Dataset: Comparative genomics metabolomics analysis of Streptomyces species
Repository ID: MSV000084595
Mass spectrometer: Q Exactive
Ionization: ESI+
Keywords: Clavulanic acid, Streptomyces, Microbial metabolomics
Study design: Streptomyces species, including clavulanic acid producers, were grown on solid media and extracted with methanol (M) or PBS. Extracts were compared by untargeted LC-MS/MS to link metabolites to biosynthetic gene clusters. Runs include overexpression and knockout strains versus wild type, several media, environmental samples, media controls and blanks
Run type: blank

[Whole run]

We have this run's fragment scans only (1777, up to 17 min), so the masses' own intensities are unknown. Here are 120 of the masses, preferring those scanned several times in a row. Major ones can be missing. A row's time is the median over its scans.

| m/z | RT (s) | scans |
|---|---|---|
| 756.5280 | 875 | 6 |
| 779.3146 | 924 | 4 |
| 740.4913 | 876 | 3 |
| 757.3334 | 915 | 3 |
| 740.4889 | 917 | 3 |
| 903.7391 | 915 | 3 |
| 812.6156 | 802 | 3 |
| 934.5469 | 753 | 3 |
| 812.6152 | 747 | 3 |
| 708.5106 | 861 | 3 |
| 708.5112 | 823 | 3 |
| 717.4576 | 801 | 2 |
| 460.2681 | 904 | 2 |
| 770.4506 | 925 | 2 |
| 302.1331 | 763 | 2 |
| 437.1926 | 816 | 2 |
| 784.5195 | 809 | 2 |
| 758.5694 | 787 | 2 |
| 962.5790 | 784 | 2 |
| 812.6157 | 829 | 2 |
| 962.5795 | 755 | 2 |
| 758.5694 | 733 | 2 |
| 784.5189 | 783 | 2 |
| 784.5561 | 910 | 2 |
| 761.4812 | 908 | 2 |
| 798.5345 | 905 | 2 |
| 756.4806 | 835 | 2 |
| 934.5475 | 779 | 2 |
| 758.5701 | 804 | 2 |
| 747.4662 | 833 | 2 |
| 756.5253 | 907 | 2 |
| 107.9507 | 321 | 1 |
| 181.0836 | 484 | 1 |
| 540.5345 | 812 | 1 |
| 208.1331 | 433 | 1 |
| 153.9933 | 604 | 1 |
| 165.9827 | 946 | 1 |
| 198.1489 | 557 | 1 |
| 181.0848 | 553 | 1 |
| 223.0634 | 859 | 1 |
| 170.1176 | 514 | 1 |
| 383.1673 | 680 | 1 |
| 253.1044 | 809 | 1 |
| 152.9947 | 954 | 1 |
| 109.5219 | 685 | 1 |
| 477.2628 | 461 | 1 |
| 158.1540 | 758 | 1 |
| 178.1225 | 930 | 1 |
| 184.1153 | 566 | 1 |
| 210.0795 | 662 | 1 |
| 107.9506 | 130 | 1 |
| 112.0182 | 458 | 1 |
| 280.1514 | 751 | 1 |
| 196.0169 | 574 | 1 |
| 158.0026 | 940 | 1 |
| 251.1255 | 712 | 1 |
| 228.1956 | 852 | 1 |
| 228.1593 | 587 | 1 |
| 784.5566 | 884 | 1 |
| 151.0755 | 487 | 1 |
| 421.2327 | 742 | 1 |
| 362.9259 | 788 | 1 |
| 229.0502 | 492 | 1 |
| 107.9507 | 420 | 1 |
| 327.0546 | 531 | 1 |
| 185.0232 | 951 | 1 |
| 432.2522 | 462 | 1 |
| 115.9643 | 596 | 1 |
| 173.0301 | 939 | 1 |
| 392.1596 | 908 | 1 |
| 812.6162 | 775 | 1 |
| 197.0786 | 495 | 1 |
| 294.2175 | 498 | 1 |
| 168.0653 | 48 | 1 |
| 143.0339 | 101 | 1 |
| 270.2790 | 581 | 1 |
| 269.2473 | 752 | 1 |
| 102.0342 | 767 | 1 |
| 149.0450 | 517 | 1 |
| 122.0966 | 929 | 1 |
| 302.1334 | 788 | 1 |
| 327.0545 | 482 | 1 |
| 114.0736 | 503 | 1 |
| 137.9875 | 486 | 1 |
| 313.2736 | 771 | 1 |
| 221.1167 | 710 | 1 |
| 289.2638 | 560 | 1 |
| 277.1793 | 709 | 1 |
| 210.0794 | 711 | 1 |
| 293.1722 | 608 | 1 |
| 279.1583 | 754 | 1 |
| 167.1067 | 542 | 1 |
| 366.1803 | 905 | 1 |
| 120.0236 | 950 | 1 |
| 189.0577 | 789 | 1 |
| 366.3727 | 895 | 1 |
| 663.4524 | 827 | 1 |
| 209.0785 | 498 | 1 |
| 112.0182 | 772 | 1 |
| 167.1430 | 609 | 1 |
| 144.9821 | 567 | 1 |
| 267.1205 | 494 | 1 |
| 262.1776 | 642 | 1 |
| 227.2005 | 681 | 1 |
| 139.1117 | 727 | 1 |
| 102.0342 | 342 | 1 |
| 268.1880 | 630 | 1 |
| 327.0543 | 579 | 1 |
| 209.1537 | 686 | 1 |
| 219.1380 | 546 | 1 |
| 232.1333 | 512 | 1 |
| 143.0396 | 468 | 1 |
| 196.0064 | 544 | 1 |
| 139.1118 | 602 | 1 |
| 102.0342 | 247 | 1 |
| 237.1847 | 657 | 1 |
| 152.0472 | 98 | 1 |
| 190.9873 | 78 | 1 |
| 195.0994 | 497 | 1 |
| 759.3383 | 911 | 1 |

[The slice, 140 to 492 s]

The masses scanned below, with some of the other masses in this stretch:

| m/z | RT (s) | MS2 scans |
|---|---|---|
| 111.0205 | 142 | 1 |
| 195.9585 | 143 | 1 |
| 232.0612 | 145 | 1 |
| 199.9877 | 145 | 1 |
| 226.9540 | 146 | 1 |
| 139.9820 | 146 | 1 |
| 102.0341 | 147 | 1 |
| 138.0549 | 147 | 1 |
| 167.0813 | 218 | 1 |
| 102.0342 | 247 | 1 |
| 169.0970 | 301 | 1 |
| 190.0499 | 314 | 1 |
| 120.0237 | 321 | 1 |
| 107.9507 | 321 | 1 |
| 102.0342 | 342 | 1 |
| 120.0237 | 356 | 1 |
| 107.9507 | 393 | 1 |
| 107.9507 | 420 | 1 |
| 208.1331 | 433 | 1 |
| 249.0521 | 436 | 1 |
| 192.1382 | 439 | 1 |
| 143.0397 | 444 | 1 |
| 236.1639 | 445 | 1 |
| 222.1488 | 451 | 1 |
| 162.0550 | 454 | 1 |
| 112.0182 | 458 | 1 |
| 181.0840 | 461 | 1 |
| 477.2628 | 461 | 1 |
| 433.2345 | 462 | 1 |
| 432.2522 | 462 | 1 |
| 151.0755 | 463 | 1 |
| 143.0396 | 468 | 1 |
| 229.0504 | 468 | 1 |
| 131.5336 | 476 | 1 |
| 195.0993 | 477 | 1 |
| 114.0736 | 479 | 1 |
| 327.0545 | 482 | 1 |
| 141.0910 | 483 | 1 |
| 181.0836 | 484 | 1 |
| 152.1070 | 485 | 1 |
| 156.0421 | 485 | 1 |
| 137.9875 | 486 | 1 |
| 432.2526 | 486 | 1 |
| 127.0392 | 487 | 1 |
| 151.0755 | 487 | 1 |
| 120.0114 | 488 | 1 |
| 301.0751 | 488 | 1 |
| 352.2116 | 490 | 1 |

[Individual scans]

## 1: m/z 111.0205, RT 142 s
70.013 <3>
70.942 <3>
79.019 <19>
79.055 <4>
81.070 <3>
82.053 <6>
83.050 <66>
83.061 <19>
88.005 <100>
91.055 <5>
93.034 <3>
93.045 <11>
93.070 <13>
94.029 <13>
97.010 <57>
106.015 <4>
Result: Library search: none. No formula scored well.

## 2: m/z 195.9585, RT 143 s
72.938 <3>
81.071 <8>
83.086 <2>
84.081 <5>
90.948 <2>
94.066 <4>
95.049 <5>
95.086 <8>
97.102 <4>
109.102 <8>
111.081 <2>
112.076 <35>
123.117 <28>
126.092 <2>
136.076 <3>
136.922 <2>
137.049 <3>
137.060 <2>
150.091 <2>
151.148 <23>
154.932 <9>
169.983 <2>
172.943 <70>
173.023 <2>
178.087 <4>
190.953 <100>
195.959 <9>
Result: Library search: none. No formula scored well.

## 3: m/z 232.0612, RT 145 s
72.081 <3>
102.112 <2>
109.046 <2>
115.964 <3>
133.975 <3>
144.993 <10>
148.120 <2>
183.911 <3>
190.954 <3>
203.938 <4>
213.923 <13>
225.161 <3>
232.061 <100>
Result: Ion formula probably C7H15NNaO4S+.

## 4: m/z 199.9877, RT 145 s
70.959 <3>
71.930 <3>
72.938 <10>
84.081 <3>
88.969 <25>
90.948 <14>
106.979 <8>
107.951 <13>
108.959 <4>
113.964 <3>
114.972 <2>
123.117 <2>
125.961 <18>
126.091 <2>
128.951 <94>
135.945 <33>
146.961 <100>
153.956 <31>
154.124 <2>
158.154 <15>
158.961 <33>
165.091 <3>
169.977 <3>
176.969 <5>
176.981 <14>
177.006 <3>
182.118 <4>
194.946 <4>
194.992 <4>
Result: Likely inorganic or metal-containing ion.

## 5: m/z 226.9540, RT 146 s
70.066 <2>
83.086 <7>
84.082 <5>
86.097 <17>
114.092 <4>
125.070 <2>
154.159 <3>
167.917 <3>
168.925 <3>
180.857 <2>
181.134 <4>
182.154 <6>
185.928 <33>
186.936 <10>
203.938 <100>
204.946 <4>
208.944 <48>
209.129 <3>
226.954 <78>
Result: Likely salt cluster ion.

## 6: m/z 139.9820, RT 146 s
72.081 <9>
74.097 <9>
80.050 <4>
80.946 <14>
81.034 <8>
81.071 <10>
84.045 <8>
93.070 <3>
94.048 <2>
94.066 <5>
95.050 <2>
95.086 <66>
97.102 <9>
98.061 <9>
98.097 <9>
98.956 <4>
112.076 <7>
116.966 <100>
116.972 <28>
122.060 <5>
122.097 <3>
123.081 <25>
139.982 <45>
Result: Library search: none. No formula scored well.

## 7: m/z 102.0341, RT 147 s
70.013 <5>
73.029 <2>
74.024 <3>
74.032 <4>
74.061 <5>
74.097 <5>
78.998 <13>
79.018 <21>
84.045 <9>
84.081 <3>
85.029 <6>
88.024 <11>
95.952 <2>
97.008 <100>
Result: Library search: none. No formula scored well.

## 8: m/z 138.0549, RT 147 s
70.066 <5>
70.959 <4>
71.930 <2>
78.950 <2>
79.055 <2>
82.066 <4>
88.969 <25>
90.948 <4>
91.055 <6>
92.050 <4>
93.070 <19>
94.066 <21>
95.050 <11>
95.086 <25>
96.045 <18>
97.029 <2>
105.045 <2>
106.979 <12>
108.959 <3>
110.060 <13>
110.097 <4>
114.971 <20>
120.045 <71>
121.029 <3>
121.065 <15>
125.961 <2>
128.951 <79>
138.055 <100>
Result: Composition C7H8NO2+; not identified further.

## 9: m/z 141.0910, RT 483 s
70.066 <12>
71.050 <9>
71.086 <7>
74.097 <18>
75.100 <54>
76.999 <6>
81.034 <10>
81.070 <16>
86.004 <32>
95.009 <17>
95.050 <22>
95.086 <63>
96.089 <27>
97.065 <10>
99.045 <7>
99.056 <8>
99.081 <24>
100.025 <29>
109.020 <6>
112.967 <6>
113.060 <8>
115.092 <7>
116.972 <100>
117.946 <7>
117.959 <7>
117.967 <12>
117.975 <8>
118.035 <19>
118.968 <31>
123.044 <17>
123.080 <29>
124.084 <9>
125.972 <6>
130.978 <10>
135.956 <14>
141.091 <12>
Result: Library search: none. No formula scored well. Losses from the precursor: H2O to 123.080, C2H2O to 99.081, CH2O2 to 95.086, C2H6O to 95.050. By mass alone: 123.080 C8H11O+, 113.060 C6H9O2+, 99.081 C6H11O+, 99.056 C4H7N2O+, 99.045 C5H7O2+, 97.065 C6H9O+, 95.086 C7H11+, 95.050 C6H7O+, 81.070 C6H9+, 81.034 C5H5O+.

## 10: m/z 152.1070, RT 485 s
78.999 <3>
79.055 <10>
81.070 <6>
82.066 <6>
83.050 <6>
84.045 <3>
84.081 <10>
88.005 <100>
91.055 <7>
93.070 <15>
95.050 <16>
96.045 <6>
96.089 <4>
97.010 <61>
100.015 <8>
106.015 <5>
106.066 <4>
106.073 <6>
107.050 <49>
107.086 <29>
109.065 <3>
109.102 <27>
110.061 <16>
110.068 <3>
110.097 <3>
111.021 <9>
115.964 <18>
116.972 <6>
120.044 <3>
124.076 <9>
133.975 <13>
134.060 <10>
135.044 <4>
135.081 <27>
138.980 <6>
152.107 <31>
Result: Composition C9H14NO+; not identified further.

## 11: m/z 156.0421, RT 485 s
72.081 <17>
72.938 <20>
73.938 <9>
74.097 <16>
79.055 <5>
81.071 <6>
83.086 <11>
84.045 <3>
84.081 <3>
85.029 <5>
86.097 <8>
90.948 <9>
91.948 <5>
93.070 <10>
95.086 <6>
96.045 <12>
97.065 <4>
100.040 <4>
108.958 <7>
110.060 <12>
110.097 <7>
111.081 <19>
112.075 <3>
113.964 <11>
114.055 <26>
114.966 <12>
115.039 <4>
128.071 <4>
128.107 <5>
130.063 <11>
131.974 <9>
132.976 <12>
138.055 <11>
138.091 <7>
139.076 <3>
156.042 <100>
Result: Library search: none. No formula scored well. By mass alone: 115.039 C5H7O3+, 100.040 C4H6NO2+, 85.029 C4H5O2+.

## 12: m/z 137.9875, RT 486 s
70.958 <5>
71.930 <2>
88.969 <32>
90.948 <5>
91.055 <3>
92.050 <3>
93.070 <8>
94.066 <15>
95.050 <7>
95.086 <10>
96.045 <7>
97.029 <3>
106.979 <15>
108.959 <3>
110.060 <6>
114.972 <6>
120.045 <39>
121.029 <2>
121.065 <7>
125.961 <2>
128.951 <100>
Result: Probably not a sample metabolite as such: iron adduct ion, FeC4H6N2+.

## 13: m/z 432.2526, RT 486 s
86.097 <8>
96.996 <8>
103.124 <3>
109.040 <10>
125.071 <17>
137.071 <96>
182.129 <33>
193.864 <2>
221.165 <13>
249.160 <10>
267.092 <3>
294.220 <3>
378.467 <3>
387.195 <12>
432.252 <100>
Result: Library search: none. Ranked ion formulas (unconfirmed): C20H38N3O5S+ 0.58. Top candidate: [M+H]+ of C20H37N3O5S. Under C20H38N3O5S+: assigned product ions: 387.195 C18H31N2O5S+, 249.160 C14H21N2O2+, 221.165 C13H21N2O+, 182.129 C9H16N3O+, 137.071 C7H9N2O+, 125.071 C6H9N2O+, 109.040 C5H5N2O+, 96.996 CH5O3S+, 86.097 C5H12N+. Losses from the precursor: C2H7N to 387.195.

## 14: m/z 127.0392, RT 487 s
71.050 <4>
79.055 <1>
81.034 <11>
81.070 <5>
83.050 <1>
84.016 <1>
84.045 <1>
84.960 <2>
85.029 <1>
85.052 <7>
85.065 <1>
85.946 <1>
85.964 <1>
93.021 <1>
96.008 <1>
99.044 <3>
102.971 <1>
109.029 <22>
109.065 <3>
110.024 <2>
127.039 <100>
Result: Composition C6H7O3+; not identified further. This scan alone may not settle the call.
Annotated peaks: 127.039 C6H7O3+ precursor; 109.029 C6H5O2+ loss of H2O; 99.044 C5H7O2+ loss of CO; 81.034 C5H5O+ loss of CH2O2; 71.050 C4H7O+ loss of C2O2

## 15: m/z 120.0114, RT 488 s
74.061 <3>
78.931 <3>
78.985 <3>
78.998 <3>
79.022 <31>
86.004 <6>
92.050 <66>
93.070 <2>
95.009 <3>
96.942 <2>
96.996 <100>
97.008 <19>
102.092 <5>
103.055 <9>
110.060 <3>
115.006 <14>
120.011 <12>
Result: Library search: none. No formula scored well.

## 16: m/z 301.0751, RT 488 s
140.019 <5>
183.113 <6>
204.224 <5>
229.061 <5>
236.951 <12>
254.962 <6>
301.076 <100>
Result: Ion formula probably C18H15NaOP+. This ion alone may not settle the call.

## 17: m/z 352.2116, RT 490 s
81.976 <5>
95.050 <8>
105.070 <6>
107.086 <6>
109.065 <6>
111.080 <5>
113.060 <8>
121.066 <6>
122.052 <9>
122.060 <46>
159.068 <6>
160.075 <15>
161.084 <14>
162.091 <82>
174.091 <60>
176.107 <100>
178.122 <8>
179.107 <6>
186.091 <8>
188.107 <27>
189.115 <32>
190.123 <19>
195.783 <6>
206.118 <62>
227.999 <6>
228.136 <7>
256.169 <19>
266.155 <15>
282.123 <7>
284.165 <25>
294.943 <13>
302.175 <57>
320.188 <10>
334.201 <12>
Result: Ion C19H30NO5+, likely [M+H]+ of C19H29NO5; structure open.
Annotated peaks: 334.201 C19H28NO4+ loss of H2O; 284.165 C18H22NO2+; 266.155 C18H20NO+; 256.169 C17H22NO+; 206.118 C12H16NO2+ loss of C7H14O3; 190.123 C12H16NO+ loss of C7H14O4; 189.115 C12H15NO+•; 188.107 C12H14NO+ loss of C7H16O4; 186.091 C12H12NO+; 179.107 C11H15O2+ loss of C8H15NO3; 178.122 C11H16NO+ loss of C8H14O4; 176.107 C11H14NO+ loss of C8H16O4; 174.091 C11H12NO+ loss of C8H18O4; 162.091 C10H12NO+ loss of C9H18O4; 161.084 C10H11NO+•; 160.075 C10H10NO+ loss of C9H20O4; 122.060 C7H8NO+; 121.066 C8H9O+; 113.060 C6H9O2+; 111.080 C7H11O+; 109.065 C7H9O+; 107.086 C8H11+; 105.070 C8H9+; 95.050 C6H7O+

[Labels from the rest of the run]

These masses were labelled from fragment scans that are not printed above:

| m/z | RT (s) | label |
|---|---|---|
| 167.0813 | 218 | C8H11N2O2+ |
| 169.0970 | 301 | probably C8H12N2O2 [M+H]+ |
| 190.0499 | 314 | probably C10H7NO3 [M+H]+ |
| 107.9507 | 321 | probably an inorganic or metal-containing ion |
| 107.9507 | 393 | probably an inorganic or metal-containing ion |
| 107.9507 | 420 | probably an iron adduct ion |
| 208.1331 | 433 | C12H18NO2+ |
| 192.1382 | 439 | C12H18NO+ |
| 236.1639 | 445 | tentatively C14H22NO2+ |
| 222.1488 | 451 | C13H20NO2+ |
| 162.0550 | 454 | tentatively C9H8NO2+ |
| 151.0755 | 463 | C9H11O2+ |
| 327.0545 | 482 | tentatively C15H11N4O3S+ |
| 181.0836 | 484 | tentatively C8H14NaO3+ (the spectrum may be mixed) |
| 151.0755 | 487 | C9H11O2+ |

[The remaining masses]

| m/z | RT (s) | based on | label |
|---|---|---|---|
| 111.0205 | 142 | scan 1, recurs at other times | not assigned (perhaps background, or a peak's tail) |
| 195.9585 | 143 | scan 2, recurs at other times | not assigned (perhaps background, or a peak's tail) |
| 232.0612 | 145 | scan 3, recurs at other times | tentatively C7H15NNaO4S+ (perhaps background, or a peak's tail) |
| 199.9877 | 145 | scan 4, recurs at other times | probably an inorganic or metal-containing ion (perhaps background, or a peak's tail) |
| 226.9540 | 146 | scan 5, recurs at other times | probably a salt cluster ion (perhaps background, or a peak's tail) |
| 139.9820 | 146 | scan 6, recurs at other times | not assigned (perhaps background, or a peak's tail) |
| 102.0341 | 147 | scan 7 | not assigned |
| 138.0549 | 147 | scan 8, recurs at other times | probably C7H8NO2+ (perhaps background, or a peak's tail) |
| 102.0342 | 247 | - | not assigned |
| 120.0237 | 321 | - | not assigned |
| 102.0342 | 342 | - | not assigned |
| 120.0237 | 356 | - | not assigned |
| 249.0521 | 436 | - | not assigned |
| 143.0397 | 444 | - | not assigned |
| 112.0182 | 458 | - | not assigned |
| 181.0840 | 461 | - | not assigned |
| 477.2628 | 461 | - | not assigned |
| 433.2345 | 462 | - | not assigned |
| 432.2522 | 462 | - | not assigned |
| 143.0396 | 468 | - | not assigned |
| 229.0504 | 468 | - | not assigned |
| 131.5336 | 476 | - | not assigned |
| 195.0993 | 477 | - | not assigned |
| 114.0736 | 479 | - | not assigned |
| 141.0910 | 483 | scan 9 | not assigned |
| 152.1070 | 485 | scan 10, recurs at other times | probably C9H14NO+ (perhaps background, or a peak's tail) |
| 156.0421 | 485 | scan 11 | not assigned |
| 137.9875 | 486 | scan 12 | probably an iron adduct ion |
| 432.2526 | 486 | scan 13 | not assigned |
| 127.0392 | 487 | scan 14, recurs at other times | probably C6H7O3+ (perhaps background, or a peak's tail) |
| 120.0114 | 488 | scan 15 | not assigned |
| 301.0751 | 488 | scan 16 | tentatively C18H15NaOP+ |
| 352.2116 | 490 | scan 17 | probably C19H29NO5 [M+H]+ |